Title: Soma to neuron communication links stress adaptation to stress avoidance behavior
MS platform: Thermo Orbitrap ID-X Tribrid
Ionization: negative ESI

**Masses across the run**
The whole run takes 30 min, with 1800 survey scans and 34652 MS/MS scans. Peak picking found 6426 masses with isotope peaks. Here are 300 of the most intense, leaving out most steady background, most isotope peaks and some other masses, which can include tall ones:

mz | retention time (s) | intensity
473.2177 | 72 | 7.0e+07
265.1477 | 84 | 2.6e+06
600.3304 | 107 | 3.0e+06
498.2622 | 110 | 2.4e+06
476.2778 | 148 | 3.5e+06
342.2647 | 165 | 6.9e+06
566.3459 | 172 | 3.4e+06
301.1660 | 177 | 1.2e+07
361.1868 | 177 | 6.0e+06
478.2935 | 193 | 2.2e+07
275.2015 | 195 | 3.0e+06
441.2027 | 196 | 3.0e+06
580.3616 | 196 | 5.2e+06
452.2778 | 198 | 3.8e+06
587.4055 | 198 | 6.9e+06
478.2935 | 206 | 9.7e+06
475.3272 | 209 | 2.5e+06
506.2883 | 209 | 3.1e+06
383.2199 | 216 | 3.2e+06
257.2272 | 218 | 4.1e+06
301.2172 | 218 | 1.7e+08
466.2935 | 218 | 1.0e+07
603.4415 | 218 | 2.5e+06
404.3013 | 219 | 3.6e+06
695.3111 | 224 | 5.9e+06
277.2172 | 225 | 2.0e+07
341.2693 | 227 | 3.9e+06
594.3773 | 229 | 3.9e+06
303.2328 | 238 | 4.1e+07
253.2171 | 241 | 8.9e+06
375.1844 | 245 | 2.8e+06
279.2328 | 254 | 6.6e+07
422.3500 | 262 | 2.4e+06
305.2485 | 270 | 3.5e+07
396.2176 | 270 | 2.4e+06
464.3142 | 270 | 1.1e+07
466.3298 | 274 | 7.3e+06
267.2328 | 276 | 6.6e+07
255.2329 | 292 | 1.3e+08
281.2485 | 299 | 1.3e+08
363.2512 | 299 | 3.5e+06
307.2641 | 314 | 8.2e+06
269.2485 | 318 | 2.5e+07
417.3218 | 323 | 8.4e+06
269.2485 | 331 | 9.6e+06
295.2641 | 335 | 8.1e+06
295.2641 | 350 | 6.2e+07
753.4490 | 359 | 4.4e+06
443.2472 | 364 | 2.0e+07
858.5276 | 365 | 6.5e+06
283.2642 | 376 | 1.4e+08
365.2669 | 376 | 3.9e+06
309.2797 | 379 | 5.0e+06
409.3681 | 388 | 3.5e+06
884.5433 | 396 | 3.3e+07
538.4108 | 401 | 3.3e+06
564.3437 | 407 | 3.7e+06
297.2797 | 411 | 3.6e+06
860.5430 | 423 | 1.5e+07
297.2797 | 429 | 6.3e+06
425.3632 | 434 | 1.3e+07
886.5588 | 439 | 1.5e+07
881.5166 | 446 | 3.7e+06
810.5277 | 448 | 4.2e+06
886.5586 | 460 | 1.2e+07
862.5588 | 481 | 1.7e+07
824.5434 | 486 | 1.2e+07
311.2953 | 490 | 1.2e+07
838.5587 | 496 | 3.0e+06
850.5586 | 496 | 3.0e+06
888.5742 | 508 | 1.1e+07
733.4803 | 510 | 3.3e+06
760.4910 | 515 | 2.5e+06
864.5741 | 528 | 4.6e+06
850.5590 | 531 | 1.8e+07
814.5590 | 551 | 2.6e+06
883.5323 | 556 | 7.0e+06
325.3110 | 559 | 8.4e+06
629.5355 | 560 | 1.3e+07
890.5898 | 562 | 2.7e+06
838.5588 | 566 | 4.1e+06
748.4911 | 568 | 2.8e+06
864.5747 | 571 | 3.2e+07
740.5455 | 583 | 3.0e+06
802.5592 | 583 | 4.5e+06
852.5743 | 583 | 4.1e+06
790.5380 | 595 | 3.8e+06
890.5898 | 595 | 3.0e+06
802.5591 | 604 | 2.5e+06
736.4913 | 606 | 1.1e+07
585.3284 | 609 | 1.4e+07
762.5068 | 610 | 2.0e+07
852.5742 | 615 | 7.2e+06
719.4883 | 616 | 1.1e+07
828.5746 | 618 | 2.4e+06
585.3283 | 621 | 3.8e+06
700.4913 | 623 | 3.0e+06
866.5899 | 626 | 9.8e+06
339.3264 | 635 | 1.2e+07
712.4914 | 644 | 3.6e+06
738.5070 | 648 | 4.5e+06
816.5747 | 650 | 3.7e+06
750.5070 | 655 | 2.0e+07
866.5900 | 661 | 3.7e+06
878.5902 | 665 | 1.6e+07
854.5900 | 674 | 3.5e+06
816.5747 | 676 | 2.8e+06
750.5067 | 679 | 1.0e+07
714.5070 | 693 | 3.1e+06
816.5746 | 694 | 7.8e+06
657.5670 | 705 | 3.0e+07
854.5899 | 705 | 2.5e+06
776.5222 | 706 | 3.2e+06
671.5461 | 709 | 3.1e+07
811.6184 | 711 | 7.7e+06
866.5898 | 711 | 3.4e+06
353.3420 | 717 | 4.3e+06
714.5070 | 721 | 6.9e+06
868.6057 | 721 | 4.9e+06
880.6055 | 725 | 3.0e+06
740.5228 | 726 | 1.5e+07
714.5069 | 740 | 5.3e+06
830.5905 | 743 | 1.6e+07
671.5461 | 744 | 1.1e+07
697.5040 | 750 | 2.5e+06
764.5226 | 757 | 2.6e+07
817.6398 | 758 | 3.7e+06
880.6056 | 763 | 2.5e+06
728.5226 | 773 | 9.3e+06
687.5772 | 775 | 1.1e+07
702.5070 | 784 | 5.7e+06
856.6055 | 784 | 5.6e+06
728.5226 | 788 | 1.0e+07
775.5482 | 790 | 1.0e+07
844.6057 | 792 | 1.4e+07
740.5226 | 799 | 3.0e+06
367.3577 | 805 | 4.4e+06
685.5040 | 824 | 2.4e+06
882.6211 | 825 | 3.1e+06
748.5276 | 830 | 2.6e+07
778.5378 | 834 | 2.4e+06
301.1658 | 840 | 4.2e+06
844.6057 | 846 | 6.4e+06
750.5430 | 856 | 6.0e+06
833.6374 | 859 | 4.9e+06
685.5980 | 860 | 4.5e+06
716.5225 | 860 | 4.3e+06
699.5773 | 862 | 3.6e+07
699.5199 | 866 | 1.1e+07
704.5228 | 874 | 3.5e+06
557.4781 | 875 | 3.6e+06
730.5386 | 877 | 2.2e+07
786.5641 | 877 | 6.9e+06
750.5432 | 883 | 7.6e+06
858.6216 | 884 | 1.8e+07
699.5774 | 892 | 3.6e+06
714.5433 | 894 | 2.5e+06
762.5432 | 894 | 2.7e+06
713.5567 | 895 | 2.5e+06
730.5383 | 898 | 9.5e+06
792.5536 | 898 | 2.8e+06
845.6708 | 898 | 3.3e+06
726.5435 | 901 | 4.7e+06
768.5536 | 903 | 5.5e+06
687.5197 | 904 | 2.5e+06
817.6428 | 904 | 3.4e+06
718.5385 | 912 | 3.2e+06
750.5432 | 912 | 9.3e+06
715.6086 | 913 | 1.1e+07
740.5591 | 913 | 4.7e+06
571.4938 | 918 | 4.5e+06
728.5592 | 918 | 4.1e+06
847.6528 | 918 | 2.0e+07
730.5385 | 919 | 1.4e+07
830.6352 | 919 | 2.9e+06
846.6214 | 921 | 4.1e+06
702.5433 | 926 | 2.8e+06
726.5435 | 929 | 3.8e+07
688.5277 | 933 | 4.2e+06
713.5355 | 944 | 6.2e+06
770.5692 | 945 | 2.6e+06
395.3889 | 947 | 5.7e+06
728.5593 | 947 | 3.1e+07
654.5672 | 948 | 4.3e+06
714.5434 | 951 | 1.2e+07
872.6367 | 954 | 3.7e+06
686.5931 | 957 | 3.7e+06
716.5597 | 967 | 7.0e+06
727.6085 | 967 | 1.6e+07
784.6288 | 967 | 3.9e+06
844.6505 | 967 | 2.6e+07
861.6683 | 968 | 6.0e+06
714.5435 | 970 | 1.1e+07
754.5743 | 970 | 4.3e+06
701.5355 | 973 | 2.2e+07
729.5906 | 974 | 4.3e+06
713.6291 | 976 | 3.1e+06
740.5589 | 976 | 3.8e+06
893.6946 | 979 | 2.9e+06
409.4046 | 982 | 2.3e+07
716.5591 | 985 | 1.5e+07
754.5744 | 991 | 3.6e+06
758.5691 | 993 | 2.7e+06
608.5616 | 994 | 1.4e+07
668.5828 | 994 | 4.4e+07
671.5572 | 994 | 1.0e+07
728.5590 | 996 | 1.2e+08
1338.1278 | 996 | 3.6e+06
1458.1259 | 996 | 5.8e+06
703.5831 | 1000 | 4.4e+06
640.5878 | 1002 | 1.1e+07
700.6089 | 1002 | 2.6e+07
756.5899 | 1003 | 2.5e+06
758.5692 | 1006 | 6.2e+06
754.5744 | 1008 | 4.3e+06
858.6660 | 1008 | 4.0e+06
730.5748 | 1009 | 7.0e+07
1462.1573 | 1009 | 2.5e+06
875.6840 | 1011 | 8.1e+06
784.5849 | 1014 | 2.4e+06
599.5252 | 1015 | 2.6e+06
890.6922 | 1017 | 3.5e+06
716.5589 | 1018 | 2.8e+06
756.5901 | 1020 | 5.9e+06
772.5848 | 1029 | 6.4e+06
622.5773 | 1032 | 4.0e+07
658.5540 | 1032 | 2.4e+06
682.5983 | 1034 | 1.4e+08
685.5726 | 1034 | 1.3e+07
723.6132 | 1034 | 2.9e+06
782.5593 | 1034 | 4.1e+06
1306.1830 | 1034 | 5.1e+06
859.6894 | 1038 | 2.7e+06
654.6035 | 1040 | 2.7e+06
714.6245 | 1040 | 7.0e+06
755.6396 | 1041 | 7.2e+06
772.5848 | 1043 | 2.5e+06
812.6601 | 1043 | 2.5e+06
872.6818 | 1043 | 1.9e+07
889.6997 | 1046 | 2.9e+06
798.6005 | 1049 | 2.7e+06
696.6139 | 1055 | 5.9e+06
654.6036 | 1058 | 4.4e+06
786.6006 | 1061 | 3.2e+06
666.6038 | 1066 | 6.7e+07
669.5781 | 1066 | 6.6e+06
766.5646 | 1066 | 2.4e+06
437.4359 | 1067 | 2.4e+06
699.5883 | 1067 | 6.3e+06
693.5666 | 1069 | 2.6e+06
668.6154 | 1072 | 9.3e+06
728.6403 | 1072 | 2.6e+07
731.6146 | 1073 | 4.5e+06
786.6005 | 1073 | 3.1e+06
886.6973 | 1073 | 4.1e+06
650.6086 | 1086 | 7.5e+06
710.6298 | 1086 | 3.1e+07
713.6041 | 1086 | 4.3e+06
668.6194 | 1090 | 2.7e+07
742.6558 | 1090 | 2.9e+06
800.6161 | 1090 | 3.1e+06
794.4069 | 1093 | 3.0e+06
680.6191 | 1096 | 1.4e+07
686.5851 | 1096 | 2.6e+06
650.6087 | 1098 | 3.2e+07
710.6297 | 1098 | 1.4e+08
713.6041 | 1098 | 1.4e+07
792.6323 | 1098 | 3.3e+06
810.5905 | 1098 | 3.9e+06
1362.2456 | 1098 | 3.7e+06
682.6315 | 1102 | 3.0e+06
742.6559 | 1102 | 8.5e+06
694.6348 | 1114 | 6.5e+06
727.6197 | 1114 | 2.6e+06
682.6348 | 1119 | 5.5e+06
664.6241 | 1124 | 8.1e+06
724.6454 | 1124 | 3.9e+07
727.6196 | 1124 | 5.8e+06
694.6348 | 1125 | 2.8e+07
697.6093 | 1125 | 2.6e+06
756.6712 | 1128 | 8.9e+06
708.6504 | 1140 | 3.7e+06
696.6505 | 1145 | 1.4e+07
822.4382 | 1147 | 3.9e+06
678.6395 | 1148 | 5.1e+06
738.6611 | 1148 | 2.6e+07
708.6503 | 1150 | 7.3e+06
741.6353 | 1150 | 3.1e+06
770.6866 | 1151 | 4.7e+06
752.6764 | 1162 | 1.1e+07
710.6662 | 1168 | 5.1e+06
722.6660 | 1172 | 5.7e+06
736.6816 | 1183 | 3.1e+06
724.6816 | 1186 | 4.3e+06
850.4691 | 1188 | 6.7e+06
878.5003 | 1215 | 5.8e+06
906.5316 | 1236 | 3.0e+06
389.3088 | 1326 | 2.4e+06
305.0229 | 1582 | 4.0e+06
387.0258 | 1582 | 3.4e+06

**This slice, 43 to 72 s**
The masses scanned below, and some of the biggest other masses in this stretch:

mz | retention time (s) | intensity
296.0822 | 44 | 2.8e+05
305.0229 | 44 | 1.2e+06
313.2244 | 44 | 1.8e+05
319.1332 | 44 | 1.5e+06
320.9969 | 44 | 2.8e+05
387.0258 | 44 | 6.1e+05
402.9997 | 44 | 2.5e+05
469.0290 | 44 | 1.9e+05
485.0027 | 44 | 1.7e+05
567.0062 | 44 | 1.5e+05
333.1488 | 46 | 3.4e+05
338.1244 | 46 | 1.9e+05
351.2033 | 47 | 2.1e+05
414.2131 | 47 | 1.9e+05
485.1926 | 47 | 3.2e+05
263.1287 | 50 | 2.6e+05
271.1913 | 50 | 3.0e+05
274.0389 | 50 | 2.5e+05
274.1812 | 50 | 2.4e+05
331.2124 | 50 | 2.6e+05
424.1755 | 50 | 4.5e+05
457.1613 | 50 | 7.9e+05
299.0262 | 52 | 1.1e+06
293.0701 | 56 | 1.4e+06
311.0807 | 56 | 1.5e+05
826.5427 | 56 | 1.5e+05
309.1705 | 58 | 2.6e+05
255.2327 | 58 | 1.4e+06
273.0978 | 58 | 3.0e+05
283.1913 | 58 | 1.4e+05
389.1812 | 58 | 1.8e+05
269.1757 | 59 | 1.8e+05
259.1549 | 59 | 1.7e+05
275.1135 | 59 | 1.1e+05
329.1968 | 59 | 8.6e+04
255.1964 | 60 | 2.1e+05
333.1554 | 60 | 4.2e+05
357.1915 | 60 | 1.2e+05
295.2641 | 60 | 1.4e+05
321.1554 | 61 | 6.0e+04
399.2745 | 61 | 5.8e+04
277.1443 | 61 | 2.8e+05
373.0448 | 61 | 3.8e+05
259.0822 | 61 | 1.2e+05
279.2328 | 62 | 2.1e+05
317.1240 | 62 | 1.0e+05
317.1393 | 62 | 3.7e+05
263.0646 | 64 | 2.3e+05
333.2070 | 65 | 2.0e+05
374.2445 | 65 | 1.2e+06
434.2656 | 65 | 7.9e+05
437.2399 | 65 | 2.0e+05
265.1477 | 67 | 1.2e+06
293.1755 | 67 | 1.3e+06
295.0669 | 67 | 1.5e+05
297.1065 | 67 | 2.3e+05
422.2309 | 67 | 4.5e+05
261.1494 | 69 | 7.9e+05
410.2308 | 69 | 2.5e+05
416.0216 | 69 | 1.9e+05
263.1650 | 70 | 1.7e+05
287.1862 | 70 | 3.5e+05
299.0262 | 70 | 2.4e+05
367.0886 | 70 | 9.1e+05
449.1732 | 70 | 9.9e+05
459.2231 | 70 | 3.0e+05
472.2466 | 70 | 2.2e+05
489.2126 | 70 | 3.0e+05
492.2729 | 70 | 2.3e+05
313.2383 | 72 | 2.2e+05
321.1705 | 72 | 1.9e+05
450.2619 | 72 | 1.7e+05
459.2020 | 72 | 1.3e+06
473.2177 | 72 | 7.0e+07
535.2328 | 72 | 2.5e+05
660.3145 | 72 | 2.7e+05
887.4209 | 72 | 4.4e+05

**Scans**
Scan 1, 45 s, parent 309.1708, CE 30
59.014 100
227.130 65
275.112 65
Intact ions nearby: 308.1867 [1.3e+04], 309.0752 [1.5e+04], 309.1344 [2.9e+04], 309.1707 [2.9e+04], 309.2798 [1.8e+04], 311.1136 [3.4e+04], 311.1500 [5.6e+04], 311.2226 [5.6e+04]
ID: Tentative composition C17H25O5-. A better scan would help confirm this. The spectrum may be mixed.

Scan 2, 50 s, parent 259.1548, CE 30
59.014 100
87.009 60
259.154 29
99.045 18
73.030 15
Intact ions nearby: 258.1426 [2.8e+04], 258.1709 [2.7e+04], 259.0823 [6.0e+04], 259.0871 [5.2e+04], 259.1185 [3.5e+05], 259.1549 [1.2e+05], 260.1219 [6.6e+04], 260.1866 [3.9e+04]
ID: Ion formula C13H23O5-; adduct and structure open. (p = 0.99).
Peak formulas, by exact mass: 259.154: C13H23O5- precursor; 99.045: C5H7O2-; 87.009: C3H3O3-; 73.030: C3H5O2-; 59.014: C2H3O2-

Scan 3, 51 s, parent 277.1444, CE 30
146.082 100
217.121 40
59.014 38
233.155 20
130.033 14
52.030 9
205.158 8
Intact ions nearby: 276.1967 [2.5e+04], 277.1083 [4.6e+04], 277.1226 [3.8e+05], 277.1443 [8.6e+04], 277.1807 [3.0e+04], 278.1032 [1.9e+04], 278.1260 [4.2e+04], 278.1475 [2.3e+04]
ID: Tentative composition C16H21O4-. A better scan would help confirm this. Some main peaks are unassigned, so the spectrum may be mixed. The spectrum may be mixed.

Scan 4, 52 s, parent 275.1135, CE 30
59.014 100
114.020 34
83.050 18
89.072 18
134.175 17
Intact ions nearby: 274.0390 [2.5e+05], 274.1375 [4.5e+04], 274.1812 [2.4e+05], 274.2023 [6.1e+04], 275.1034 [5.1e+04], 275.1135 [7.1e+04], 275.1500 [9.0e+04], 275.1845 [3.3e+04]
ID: Tentative composition C12H19O7-. (p = 0.78) The spectrum may be mixed.
Peak formulas, by exact mass: 83.050: C5H7O-; 59.014: C2H3O2-

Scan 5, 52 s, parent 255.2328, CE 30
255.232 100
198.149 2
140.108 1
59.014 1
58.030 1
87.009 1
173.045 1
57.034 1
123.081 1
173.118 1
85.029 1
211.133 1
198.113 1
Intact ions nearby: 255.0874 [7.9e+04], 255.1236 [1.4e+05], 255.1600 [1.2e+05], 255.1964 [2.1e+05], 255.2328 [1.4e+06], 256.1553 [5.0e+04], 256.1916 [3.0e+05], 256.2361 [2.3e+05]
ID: Ion formula C16H31O2-; adduct and structure open. A better scan would help confirm this.

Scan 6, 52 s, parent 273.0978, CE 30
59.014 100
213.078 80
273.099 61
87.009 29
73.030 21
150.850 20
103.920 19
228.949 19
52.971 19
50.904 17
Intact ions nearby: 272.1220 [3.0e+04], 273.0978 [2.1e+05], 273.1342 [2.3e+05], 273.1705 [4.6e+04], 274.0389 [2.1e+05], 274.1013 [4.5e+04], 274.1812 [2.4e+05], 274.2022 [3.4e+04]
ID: Ion formula C12H17O7-; adduct and structure open. (p = 0.99).
Peak formulas, by exact mass: 273.099: C12H17O7- precursor; 213.078: C10H13O5-; 87.009: C3H3O3-; 73.030: C3H5O2-; 59.014: C2H3O2-

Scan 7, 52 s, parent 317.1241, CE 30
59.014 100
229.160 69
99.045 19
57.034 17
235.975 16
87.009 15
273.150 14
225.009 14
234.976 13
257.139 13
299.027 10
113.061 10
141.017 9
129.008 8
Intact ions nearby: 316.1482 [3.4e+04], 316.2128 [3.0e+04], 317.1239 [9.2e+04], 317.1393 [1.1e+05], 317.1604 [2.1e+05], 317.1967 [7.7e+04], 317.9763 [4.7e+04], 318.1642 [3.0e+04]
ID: Ion formula C14H21O8-; adduct and structure open. A better scan would help confirm this. (p = 0.96) The spectrum may be mixed.
Peak formulas, by exact mass: 113.061: C6H9O2-; 99.045: C5H7O2-; 87.009: C3H3O3-; 59.014: C2H3O2-; 57.034: C3H5O-

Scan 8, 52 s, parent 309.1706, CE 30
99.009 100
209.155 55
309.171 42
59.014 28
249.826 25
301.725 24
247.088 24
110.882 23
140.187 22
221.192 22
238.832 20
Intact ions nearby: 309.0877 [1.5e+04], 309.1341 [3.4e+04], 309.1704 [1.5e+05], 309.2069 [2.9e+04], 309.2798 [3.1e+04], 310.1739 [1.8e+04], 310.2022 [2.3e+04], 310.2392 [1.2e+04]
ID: Tentative composition C17H25O5-. A better scan would help confirm this. (p = 0.89).
Peak formulas, by exact mass: 309.171: C17H25O5- precursor; 221.192: C15H25O-; 209.155: C13H21O2-; 99.009: C4H3O3-; 59.014: C2H3O2-

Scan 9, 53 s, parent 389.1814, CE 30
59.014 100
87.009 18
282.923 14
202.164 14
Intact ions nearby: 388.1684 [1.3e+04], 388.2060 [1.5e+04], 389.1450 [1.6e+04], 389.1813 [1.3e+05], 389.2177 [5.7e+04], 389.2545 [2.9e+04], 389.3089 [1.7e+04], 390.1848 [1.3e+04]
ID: Tentative composition C18H29O9-. (p = 0.84).
Peak formulas, by exact mass: 87.009: C3H3O3-; 59.014: C2H3O2-

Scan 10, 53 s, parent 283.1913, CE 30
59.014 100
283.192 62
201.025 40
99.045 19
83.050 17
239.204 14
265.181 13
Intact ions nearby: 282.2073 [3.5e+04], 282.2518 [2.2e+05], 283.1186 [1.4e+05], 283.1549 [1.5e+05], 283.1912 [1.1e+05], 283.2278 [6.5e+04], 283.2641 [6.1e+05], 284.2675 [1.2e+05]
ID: Ion formula C16H27O4-; adduct and structure open. A better scan would help confirm this. (p = 0.92) The spectrum may be mixed.
Peak formulas, by exact mass: 283.192: C16H27O4- precursor; 265.181: C16H25O3-; 99.045: C5H7O2-; 83.050: C5H7O-; 59.014: C2H3O2-

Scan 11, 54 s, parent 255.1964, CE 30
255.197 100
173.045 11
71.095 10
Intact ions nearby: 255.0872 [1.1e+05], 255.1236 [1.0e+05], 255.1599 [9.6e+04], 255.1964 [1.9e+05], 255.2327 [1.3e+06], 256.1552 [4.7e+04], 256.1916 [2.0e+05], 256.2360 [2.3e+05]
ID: Tentative composition C15H27O3-. A better scan would help confirm this. The spectrum may be mixed.

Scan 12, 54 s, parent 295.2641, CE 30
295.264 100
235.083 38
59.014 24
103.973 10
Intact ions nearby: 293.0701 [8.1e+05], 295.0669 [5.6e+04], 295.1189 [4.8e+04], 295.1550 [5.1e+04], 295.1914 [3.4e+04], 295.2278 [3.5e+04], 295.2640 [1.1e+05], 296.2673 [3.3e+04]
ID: Tentative composition C19H35O2-. A better scan would help confirm this. The spectrum may be mixed.

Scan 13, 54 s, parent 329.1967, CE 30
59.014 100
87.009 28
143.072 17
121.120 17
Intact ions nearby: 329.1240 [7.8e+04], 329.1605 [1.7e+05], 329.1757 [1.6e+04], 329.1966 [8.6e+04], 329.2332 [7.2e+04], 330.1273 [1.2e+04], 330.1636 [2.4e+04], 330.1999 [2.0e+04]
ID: Tentative composition C17H29O6-. (p = 0.62) The spectrum may be mixed.
Peak formulas, by exact mass: 143.072: C7H11O3-; 87.009: C3H3O3-; 59.014: C2H3O2-

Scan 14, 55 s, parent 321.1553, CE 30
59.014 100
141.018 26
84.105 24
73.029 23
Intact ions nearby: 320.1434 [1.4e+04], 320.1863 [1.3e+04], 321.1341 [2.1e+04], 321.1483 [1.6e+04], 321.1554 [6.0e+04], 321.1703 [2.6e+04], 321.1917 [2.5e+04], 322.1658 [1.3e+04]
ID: Tentative composition C14H25O8-. (p = 0.72) The spectrum may be mixed.
Peak formulas, by exact mass: 73.029: C3H5O2-; 59.014: C2H3O2-

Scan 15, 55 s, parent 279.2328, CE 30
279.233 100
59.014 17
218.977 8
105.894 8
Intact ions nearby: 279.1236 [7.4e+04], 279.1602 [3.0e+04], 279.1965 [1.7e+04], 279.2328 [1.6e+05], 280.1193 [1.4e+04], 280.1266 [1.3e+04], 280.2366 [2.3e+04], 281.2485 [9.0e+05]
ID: Ion formula C18H31O2-; adduct and structure open. A better scan would help confirm this. (p = 0.93).
Peak formulas, by exact mass: 279.233: C18H31O2- precursor; 59.014: C2H3O2-

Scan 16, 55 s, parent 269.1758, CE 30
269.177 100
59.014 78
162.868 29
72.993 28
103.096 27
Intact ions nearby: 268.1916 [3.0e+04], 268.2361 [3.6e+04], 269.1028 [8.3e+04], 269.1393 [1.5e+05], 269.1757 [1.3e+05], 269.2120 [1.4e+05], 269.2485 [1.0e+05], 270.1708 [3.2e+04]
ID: Tentative composition C15H25O4-. (p = 0.72) The spectrum may be mixed.
Peak formulas, by exact mass: 269.177: C15H25O4- precursor; 72.993: C2HO3-; 59.014: C2H3O2-

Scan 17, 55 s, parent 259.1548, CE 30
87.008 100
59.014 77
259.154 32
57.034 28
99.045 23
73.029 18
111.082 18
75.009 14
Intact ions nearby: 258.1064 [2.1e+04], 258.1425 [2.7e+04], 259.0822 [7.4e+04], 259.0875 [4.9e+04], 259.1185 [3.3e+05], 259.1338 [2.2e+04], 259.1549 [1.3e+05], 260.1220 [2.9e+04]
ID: Ion formula C13H23O5-; adduct and structure open. (p = 1.00).
Peak formulas, by exact mass: 259.154: C13H23O5- precursor; 111.082: C7H11O-; 99.045: C5H7O2-; 87.008: C3H3O3-; 75.009: C2H3O3-; 73.029: C3H5O2-; 59.014: C2H3O2-; 57.034: C3H5O-

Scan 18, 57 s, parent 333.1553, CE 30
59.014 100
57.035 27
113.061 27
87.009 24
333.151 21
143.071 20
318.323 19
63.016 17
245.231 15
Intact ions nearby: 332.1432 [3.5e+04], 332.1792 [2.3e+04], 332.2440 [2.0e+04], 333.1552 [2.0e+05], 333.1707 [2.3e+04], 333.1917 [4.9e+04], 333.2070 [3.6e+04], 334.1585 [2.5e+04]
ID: Ion formula C15H25O8-; adduct and structure open. (p = 0.98).
Peak formulas, by exact mass: 143.071: C7H11O3-; 113.061: C6H9O2-; 87.009: C3H3O3-; 59.014: C2H3O2-; 57.035: C3H5O-

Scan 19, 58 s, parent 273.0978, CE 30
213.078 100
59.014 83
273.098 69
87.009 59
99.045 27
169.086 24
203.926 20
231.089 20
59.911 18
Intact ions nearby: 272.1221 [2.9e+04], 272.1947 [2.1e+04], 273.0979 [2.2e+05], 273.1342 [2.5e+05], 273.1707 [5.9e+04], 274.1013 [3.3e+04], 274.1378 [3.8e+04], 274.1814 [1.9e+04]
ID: Ion formula C12H17O7-; adduct and structure open. (p = 0.99).
Peak formulas, by exact mass: 273.098: C12H17O7- precursor; 213.078: C10H13O5-; 169.086: C9H13O3-; 99.045: C5H7O2-; 87.009: C3H3O3-; 59.014: C2H3O2-

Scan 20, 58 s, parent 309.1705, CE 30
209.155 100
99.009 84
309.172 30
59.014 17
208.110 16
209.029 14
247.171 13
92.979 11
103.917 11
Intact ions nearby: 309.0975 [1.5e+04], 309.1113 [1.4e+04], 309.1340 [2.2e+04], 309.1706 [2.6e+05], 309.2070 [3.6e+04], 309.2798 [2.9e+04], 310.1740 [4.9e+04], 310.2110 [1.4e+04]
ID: Tentative composition C17H25O5-. (p = 0.54).
Peak formulas, by exact mass: 309.172: C17H25O5- precursor; 247.171: C16H23O2-; 209.155: C13H21O2-; 208.110: C12H16O3-•; 99.009: C4H3O3-; 59.014: C2H3O2-

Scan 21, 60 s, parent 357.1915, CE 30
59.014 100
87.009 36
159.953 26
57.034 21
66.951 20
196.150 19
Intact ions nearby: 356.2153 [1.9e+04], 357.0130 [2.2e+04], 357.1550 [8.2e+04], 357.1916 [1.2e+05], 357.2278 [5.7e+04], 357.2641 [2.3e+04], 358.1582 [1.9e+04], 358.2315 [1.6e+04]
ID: Ion formula C18H29O7-; adduct and structure open. (p = 0.99).
Peak formulas, by exact mass: 87.009: C3H3O3-; 59.014: C2H3O2-; 57.034: C3H5O-

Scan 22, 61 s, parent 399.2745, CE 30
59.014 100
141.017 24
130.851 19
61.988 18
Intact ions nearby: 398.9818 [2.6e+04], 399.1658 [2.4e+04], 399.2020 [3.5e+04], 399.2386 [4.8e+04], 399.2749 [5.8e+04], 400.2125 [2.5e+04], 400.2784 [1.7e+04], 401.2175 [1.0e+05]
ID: Ion formula C22H39O6-; adduct and structure open. (p = 0.90).
Peak formulas, by exact mass: 59.014: C2H3O2-

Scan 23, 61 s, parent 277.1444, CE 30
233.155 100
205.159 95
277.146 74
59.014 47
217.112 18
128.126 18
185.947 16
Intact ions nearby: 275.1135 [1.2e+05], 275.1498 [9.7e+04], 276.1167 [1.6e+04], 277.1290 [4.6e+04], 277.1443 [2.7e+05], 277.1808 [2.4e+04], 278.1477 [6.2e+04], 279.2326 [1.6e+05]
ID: Ion C16H21O4-, likely [M-H]- of C16H22O4; structure open. (p = 0.93).
Chance of each structure for C16H22O4 [M-H]-: CC1(C)CCCC2(C)C3C(=CCC12)C(=O)OC3OC=O (0.12); Octyl hydrogen phthalate, CCCCCCCCOC(=O)c1ccccc1C(=O)O (0.03); CC1=C(C(=O)C(=O)O)C(C)(C=O)CC2CC(C)(C)CC12 (0.03); something else (0.82)
Peak formulas, by exact mass: 277.146: C16H21O4- precursor; 233.155: C15H21O2-; 205.159: C14H21O-; 59.014: C2H3O2-

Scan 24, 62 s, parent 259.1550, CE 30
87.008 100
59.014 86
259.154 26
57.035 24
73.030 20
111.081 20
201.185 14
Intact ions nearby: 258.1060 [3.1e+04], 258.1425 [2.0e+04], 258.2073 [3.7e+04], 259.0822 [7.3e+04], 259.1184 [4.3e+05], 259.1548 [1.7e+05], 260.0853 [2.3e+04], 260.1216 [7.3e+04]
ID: Ion formula C13H23O5-; adduct and structure open. (p = 1.00).
Peak formulas, by exact mass: 259.154: C13H23O5- precursor; 111.081: C7H11O-; 87.008: C3H3O3-; 73.030: C3H5O2-; 59.014: C2H3O2-; 57.035: C3H5O-

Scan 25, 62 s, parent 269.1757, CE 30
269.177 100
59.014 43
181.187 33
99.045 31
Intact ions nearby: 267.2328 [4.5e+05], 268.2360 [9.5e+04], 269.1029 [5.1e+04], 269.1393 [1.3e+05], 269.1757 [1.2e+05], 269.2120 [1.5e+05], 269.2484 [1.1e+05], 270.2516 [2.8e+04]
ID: Ion formula C15H25O4-; adduct and structure open. (p = 0.91).
Peak formulas, by exact mass: 269.177: C15H25O4- precursor; 99.045: C5H7O2-; 59.014: C2H3O2-

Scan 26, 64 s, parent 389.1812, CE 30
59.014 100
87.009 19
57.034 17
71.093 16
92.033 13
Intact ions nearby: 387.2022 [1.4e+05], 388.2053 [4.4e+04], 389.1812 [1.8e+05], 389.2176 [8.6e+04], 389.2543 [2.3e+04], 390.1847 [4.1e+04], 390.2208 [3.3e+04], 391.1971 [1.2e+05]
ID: Ion formula C18H29O9-; adduct and structure open. (p = 0.99).
Peak formulas, by exact mass: 87.009: C3H3O3-; 59.014: C2H3O2-; 57.034: C3H5O-

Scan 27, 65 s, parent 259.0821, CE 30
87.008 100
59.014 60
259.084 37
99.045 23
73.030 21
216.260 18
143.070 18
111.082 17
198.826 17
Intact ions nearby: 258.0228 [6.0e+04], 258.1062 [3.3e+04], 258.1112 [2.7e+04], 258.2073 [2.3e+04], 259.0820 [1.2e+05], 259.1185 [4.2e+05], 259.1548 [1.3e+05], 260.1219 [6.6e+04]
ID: Ion formula C11H15O7-; adduct and structure open. (p = 0.99).
Peak formulas, by exact mass: 259.084: C11H15O7- precursor; 111.082: C7H11O-; 99.045: C5H7O2-; 87.008: C3H3O3-; 73.030: C3H5O2-; 59.014: C2H3O2-

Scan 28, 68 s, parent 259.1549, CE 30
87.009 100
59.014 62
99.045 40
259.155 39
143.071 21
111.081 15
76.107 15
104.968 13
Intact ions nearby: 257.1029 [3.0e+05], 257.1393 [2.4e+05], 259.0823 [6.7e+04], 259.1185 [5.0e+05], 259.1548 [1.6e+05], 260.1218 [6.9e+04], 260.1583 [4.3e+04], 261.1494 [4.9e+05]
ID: Ion formula C13H23O5-; adduct and structure open. (p = 1.00).
Peak formulas, by exact mass: 259.155: C13H23O5- precursor; 143.071: C7H11O3-; 111.081: C7H11O-; 99.045: C5H7O2-; 87.009: C3H3O3-; 59.014: C2H3O2-

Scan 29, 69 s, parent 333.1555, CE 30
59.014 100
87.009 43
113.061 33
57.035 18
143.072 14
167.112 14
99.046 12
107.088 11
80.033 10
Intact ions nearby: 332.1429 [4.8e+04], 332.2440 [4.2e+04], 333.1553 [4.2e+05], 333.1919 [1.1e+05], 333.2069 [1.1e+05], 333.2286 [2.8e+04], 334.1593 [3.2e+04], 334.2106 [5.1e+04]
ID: Ion formula C15H25O8-; adduct and structure open. (p = 0.98).
Peak formulas, by exact mass: 143.072: C7H11O3-; 113.061: C6H9O2-; 99.046: C5H7O2-; 87.009: C3H3O3-; 59.014: C2H3O2-; 57.035: C3H5O-

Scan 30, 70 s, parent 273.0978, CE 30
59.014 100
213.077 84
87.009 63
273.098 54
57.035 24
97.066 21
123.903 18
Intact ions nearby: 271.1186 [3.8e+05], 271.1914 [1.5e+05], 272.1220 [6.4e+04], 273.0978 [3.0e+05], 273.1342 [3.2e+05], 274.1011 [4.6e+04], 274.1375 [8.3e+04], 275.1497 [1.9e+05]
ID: Ion formula C12H17O7-; adduct and structure open. (p = 0.99).
Peak formulas, by exact mass: 273.098: C12H17O7- precursor; 213.077: C10H13O5-; 97.066: C6H9O-; 87.009: C3H3O3-; 59.014: C2H3O2-; 57.035: C3H5O-

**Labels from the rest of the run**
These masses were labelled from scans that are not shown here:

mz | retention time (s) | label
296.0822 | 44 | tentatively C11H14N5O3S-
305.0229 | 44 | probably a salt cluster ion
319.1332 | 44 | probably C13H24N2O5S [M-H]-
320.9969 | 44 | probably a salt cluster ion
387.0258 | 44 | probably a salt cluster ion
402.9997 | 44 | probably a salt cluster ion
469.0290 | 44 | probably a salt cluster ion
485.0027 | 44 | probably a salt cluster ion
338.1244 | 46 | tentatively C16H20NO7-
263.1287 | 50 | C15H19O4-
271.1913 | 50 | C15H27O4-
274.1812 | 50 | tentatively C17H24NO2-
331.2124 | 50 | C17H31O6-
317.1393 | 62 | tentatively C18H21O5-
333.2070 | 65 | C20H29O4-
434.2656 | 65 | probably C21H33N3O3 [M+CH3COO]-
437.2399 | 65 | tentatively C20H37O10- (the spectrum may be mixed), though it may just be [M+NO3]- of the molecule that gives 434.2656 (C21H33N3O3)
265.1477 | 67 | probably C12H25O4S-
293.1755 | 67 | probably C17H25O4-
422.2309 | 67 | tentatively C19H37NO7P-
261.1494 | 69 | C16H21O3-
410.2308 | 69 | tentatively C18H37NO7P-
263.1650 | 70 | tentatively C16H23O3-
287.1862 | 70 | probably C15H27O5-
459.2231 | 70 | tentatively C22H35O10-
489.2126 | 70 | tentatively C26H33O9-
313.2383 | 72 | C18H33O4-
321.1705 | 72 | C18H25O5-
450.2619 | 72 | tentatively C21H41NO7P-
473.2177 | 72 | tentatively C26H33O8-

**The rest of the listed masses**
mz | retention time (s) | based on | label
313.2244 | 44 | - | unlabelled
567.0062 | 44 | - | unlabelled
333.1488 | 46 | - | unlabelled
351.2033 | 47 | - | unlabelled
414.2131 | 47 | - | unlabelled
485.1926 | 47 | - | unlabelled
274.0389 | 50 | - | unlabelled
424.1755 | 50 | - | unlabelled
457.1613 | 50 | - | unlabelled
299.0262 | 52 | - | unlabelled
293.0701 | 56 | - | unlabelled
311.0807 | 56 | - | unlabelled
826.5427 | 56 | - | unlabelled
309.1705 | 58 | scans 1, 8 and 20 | tentatively C17H25O5- (the spectrum may be mixed)
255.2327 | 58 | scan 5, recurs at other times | probably C16H31O2- (perhaps background, or a peak's tail)
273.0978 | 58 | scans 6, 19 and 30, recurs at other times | C12H17O7- (perhaps background, or a peak's tail)
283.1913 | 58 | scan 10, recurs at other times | probably C16H27O4- (the spectrum may be mixed) (perhaps background, or a peak's tail)
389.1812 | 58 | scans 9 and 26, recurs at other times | tentatively C18H29O9- (perhaps background, or a peak's tail)
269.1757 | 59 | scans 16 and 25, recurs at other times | tentatively C15H25O4- (the spectrum may be mixed) (perhaps background, or a peak's tail)
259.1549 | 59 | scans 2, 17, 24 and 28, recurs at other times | C13H23O5- (perhaps background, or a peak's tail)
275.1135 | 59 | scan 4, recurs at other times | tentatively C12H19O7- (the spectrum may be mixed) (perhaps background, or a peak's tail)
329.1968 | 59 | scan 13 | tentatively C17H29O6- (the spectrum may be mixed)
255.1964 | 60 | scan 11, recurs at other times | tentatively C15H27O3- (the spectrum may be mixed) (perhaps background, or a peak's tail)
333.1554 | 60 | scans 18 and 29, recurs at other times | C15H25O8- (perhaps background, or a peak's tail)
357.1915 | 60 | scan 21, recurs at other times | C18H29O7- (perhaps background, or a peak's tail)
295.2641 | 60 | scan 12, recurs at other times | tentatively C19H35O2- (the spectrum may be mixed) (perhaps background, or a peak's tail)
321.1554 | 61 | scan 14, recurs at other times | tentatively C14H25O8- (the spectrum may be mixed) (perhaps background, or a peak's tail)
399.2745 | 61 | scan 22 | C22H39O6-
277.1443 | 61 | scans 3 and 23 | probably C16H22O4 [M-H]-
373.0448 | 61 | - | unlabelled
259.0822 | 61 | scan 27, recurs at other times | C11H15O7- (perhaps background, or a peak's tail)
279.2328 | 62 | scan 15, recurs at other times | probably C18H31O2- (perhaps background, or a peak's tail)
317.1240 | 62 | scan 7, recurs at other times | probably C14H21O8- (the spectrum may be mixed) (perhaps background, or a peak's tail)
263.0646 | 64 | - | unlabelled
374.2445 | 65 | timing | probably [M-H]- of the molecule that gives 434.2656 (C21H33N3O3)
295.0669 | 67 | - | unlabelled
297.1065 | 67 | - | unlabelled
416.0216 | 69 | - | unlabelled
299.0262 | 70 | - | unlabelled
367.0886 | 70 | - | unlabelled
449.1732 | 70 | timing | probably [M+Cl]- of the molecule that gives 473.2177 (tentatively C24H30O6)
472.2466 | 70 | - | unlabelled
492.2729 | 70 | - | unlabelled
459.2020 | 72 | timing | probably [M+HCOO]- of the molecule that gives 473.2177 (tentatively C24H30O6)
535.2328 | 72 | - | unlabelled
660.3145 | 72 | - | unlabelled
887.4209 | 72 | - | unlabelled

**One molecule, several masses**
- At 65 s, 2 masses probably come from one molecule, C21H33N3O3: 434.2656 [M+CH3COO]- and 374.2445 [M-H]-.
- At 72 s, 3 masses probably come from one molecule, C24H30O6: 473.2177 [M+CH3COO]-, 459.2020 [M+HCOO]- and 449.1732 [M+Cl]-.